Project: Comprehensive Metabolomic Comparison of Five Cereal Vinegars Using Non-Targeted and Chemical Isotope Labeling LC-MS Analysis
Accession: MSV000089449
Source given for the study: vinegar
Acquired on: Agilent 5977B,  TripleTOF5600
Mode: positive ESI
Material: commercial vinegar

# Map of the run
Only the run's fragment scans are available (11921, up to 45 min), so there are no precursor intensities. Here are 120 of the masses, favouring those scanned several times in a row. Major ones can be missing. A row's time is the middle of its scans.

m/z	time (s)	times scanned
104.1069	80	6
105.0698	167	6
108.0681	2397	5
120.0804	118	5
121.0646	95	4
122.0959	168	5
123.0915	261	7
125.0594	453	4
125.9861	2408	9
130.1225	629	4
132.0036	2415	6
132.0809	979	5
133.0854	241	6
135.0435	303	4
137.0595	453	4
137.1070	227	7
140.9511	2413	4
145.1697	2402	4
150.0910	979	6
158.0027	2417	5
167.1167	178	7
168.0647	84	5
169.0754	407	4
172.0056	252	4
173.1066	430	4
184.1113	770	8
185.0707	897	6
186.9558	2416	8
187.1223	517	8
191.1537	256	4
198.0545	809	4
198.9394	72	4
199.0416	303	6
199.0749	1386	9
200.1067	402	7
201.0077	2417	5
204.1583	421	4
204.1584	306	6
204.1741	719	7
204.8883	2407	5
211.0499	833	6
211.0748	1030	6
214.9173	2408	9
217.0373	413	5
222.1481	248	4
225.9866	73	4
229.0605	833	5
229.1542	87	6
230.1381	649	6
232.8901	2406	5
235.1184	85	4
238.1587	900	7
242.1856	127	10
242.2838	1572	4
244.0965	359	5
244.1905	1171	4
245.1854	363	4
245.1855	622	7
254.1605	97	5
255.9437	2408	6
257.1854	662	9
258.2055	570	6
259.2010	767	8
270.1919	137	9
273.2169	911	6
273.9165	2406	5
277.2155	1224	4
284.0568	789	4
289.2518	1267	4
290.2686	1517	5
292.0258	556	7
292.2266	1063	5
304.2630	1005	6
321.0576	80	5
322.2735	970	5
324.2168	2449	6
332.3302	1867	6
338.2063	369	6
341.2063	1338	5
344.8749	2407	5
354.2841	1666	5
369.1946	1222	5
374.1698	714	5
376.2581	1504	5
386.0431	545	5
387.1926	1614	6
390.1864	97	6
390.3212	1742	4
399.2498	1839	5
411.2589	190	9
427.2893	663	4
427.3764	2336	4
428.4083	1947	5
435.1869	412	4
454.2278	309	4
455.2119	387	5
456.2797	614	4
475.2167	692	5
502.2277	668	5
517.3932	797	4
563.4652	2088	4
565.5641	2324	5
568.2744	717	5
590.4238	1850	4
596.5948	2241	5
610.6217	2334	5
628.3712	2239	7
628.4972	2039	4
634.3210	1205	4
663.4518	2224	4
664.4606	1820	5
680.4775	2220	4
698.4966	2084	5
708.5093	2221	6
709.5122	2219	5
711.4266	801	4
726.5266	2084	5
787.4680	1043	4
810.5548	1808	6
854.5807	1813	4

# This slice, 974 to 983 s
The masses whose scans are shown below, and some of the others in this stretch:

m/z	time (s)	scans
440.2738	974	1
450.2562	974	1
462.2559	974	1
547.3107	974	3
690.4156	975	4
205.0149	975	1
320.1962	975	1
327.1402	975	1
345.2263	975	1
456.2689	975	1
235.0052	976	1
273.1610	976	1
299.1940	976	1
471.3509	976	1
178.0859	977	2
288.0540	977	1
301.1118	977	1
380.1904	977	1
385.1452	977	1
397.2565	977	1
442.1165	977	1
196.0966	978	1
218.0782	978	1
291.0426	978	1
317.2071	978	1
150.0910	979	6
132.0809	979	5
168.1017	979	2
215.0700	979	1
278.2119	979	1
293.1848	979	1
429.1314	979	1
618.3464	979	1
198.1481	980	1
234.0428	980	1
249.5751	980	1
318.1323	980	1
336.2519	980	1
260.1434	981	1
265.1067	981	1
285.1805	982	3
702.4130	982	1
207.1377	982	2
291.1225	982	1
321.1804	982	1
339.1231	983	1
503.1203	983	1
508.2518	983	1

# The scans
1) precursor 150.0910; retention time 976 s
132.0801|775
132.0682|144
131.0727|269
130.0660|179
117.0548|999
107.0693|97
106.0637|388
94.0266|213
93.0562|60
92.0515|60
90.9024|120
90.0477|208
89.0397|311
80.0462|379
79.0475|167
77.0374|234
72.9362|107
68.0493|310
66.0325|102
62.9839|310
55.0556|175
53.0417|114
Ion formula C9H12NO+; adduct and structure open. May be an in-source fragment.

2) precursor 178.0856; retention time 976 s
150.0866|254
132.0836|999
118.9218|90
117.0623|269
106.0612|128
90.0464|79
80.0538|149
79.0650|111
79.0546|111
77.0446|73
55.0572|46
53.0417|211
Ion formula C10H12NO2+; adduct and structure open. Much of the strong signal is not assigned to this ion.

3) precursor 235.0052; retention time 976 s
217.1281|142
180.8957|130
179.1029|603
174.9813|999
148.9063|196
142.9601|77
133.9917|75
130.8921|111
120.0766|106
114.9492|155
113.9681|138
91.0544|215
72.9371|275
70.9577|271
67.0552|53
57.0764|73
No confident formula. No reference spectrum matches.

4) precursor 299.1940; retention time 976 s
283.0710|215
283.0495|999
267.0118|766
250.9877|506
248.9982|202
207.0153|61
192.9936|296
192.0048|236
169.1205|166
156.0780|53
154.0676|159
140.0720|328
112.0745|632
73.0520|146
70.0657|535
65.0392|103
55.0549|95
Small ions: 70.0657 C4H8N+, 65.0392 C5H5+, 55.0549 C4H7+. Possible markers: 70.0657 (proline immonium). No confident formula. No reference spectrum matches.

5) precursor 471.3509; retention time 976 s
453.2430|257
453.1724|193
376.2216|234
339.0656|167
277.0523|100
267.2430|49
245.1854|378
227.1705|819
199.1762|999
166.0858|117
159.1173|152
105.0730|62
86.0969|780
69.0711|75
Small ions: 159.1173 C12H15+, 86.0969 C5H12N+. Possible markers: 86.0969 (leucine or isoleucine immonium). No confident formula. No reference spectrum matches.

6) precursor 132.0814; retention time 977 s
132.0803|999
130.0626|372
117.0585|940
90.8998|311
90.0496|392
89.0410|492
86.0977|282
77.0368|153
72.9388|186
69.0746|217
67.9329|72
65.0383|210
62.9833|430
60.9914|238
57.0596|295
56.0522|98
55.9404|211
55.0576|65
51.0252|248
Ion formula C9H10N+; adduct and structure open. Much of the strong signal is not assigned to this ion.

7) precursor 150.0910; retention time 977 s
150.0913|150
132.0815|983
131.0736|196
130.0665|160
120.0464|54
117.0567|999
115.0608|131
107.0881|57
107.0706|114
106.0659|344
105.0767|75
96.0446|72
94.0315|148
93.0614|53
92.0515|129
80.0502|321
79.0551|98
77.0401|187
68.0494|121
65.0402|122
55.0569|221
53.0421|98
Likely formula C9H11NO ([M+H]+, ion C9H12NO+).
Annotated peaks:
- 68.0494 C4H6N+
- 79.0551 C6H7+
- 80.0502 C5H6N+
- 96.0446 C5H6NO+
- 106.0659 C7H8N+
- 117.0567 C8H7N+•
- 131.0736 C9H9N+•
- 132.0815 C9H10N+
- 150.0913 C9H12NO+ (precursor)

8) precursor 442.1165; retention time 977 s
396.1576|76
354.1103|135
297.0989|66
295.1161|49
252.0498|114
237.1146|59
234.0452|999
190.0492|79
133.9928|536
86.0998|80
No confident formula. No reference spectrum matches.

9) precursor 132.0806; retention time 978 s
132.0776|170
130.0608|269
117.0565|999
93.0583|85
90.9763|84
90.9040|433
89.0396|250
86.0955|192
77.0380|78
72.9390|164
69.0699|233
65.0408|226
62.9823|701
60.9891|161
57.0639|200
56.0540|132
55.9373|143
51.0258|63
Elutes with scan 7, and the two masses fit one molecule, C9H11NO, as [M+H]+ there and [M+H-H2O]+ here. So this ion is probably C9H10N+.

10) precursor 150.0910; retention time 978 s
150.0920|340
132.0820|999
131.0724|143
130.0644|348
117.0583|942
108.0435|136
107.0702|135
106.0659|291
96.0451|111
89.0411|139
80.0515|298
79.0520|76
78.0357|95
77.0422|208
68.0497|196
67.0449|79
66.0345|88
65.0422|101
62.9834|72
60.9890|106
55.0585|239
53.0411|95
Likely formula C9H11NO ([M+H]+, ion C9H12NO+).
Annotated peaks:
- 66.0345 C4H4N+
- 68.0497 C4H6N+
- 96.0451 C5H6NO+
- 106.0659 C7H8N+
- 108.0435 C6H6NO+
- 117.0583 C8H7N+•
- 131.0724 C9H9N+•
- 132.0820 C9H10N+
- 150.0920 C9H12NO+ (precursor)

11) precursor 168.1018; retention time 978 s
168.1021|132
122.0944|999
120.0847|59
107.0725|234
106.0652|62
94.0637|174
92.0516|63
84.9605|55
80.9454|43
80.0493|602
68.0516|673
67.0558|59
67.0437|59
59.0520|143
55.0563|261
Tentative composition C9H14NO2+. Another ion of the same compound would help confirm this.

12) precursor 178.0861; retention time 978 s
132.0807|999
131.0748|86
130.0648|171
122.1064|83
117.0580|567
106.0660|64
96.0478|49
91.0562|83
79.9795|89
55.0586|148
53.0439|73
Likely formula C10H11NO2 ([M+H]+, ion C10H12NO2+).
Annotated peaks:
- 106.0660 C7H8N+
- 117.0580 C8H7N+•
- 130.0648 C9H8N+
- 132.0807 C9H10N+
Chance of each structure for C10H11NO2 [M+H]+:
- 1,2,3,4-tetrahydroquinoline-2-carboxylic acid, O=C(O)C1CCc2ccccc2N1 (0.44)
- 1,2,3,4-tetrahydroquinolin-2-yl formate, O=COC1CCc2ccccc2N1 (0.04)
- something else (0.52)

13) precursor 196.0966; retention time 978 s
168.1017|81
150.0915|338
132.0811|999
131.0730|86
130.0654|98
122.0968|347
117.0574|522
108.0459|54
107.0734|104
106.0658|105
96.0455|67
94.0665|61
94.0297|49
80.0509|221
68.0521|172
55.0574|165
Likely formula C10H13NO3 ([M+H]+, ion C10H14NO3+).
Annotated peaks:
- 94.0297 C5H4NO+
- 96.0455 C5H6NO+
- 106.0658 C7H8N+
- 107.0734 C7H9N+•
- 117.0574 C8H7N+•
- 122.0968 C8H12N+
- 130.0654 C9H8N+
- 132.0811 C9H10N+
- 150.0915 C9H12NO+
- 168.1017 C9H14NO2+

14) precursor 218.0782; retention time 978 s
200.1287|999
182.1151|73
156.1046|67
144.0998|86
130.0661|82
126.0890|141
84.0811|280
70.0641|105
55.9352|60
Ion formula C10H13NNaO3+; adduct and structure open. Another ion of the same compound would help confirm this. Much of the strong signal is not assigned to this ion.

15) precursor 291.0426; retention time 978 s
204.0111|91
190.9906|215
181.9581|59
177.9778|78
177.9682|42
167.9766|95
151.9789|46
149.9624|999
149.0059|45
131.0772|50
Likely inorganic or metal-containing ion.

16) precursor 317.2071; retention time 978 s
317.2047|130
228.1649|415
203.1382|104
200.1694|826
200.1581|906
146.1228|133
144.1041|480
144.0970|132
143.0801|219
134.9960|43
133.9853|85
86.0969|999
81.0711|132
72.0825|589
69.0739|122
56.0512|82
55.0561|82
Ion formula C15H29N2O5+; adduct and structure open. This scan alone may not settle the call. Much of the strong signal is not assigned to this ion.

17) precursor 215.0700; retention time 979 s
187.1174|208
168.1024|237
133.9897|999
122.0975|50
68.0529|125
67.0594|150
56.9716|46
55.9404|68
Tentative composition C13H11O3+. Another ion of the same compound would help confirm this. Much of the strong signal is not assigned to this ion.

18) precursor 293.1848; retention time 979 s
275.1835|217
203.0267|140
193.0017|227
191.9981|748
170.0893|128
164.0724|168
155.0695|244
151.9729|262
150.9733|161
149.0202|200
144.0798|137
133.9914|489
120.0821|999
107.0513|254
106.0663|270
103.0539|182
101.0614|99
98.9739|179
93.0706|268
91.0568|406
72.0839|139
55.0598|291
Likely formula C16H24N2O3 ([M+H]+, ion C16H25N2O3+). Much of the strong signal is not assigned to this ion.

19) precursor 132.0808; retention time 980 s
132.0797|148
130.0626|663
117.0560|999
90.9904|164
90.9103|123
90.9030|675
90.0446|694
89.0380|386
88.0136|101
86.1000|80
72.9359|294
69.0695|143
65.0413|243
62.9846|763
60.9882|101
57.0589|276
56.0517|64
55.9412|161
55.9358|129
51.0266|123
Appears at about the same time as scan 7, and the two masses fit one molecule, C9H11NO, as [M+H]+ there and [M+H-H2O]+ here. That would make the ion C9H10N+.

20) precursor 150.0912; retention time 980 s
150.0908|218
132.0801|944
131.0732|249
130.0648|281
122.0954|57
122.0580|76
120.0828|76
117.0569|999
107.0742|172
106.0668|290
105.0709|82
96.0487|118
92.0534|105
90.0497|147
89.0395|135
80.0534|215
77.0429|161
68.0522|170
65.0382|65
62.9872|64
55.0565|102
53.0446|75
Ion formula C9H12NO+; adduct and structure open. May be an in-source fragment.
Annotated peaks:
- 65.0382 C5H5+
- 89.0395 C7H5+
- 105.0709 C8H9+
- 117.0569 C8H7N+•
- 122.0954 C8H12N+
- 131.0732 C9H9N+•
- 132.0801 C9H10N+
- 150.0908 C9H12NO+ (precursor)

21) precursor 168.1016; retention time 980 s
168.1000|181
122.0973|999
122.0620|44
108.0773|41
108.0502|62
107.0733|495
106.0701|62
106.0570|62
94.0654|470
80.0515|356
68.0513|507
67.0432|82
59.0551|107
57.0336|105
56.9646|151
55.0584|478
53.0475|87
[M+H]+ of C9H13NO2; best candidate, uncertain: 3-methyl-2-pyrrol-1-ylbutanoic acid, CC(C)C(C(=O)O)n1cccc1.
Annotated peaks:
- 57.0336 C3H5O+
- 94.0654 C6H8N+
- 107.0733 C7H9N+•
- 122.0973 C8H12N+
Chance of each structure for C9H13NO2 [M+H]+:
- 3-methyl-2-pyrrol-1-ylbutanoic acid, CC(C)C(C(=O)O)n1cccc1 (0.56)
- something else (0.44)

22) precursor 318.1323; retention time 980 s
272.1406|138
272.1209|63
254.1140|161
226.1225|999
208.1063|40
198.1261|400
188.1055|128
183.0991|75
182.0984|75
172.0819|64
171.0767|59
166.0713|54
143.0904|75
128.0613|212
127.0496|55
Likely formula C17H19NO5 ([M+H]+, ion C17H20NO5+).
Annotated peaks:
- 128.0613 C10H8+•
- 166.0713 C5H12NO5+
- 226.1225 C15H16NO+
- 254.1140 C13H18O5+•

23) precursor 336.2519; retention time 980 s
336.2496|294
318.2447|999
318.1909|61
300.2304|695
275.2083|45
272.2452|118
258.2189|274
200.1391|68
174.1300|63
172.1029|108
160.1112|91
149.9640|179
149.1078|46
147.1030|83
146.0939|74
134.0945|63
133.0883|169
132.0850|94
Likely formula C20H33NO3 ([M+H]+, ion C20H34NO3+).
Annotated peaks:
- 160.1112 C11H14N+
- 300.2304 C20H30NO+
- 318.2447 C20H32NO2+
- 336.2496 C20H34NO3+ (precursor)

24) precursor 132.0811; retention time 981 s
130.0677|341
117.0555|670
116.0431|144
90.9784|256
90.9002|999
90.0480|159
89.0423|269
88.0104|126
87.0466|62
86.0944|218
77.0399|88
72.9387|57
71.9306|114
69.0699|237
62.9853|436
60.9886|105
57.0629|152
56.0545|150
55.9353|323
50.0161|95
Appears at about the same time as scan 7, and the two masses fit one molecule, C9H11NO, as [M+H]+ there and [M+H-H2O]+ here. The ion is then C9H10N+.

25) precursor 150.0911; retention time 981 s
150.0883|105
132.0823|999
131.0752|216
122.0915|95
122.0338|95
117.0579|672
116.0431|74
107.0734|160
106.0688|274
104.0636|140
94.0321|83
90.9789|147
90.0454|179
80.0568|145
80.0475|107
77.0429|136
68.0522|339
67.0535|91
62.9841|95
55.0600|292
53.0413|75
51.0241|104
Tentative composition C9H12NO+. May be an in-source fragment.

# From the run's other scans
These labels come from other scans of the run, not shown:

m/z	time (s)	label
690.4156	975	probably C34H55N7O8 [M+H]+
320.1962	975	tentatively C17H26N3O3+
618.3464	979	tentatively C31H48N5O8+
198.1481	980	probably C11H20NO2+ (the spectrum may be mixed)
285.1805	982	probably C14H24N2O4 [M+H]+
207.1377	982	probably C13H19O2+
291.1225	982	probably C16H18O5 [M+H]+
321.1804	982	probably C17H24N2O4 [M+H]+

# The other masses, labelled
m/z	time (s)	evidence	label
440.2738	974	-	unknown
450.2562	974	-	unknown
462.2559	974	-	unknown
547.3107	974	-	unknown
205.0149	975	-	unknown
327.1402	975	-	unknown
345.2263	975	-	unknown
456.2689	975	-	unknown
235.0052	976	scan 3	unknown
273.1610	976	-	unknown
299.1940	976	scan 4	unknown
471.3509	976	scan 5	unknown
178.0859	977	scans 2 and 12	probably C10H11NO2 [M+H]+
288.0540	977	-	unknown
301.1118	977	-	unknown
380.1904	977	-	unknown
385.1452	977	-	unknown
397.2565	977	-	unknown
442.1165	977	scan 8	unknown
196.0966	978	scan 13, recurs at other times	probably C10H13NO3 [M+H]+ (perhaps background, or a peak's tail)
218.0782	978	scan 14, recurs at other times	probably C10H13NNaO3+ (the spectrum may be mixed) (perhaps background, or a peak's tail)
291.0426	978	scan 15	probably an inorganic or metal-containing ion
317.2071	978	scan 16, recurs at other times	probably C15H29N2O5+ (the spectrum may be mixed) (perhaps background, or a peak's tail)
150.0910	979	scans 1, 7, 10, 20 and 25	probably C9H11NO [M+H]+
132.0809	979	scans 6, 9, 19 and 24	probably C9H10N+ (the spectrum may be mixed)
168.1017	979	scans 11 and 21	tentatively 3-methyl-2-pyrrol-1-ylbutanoic acid, C9H13NO2 [M+H]+
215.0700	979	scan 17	tentatively C13H11O3+ (the spectrum may be mixed)
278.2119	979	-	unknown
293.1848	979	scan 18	probably C16H24N2O3 [M+H]+ (the spectrum may be mixed)
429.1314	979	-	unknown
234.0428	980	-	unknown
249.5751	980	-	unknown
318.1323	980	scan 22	probably C17H19NO5 [M+H]+
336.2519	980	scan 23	probably C20H33NO3 [M+H]+
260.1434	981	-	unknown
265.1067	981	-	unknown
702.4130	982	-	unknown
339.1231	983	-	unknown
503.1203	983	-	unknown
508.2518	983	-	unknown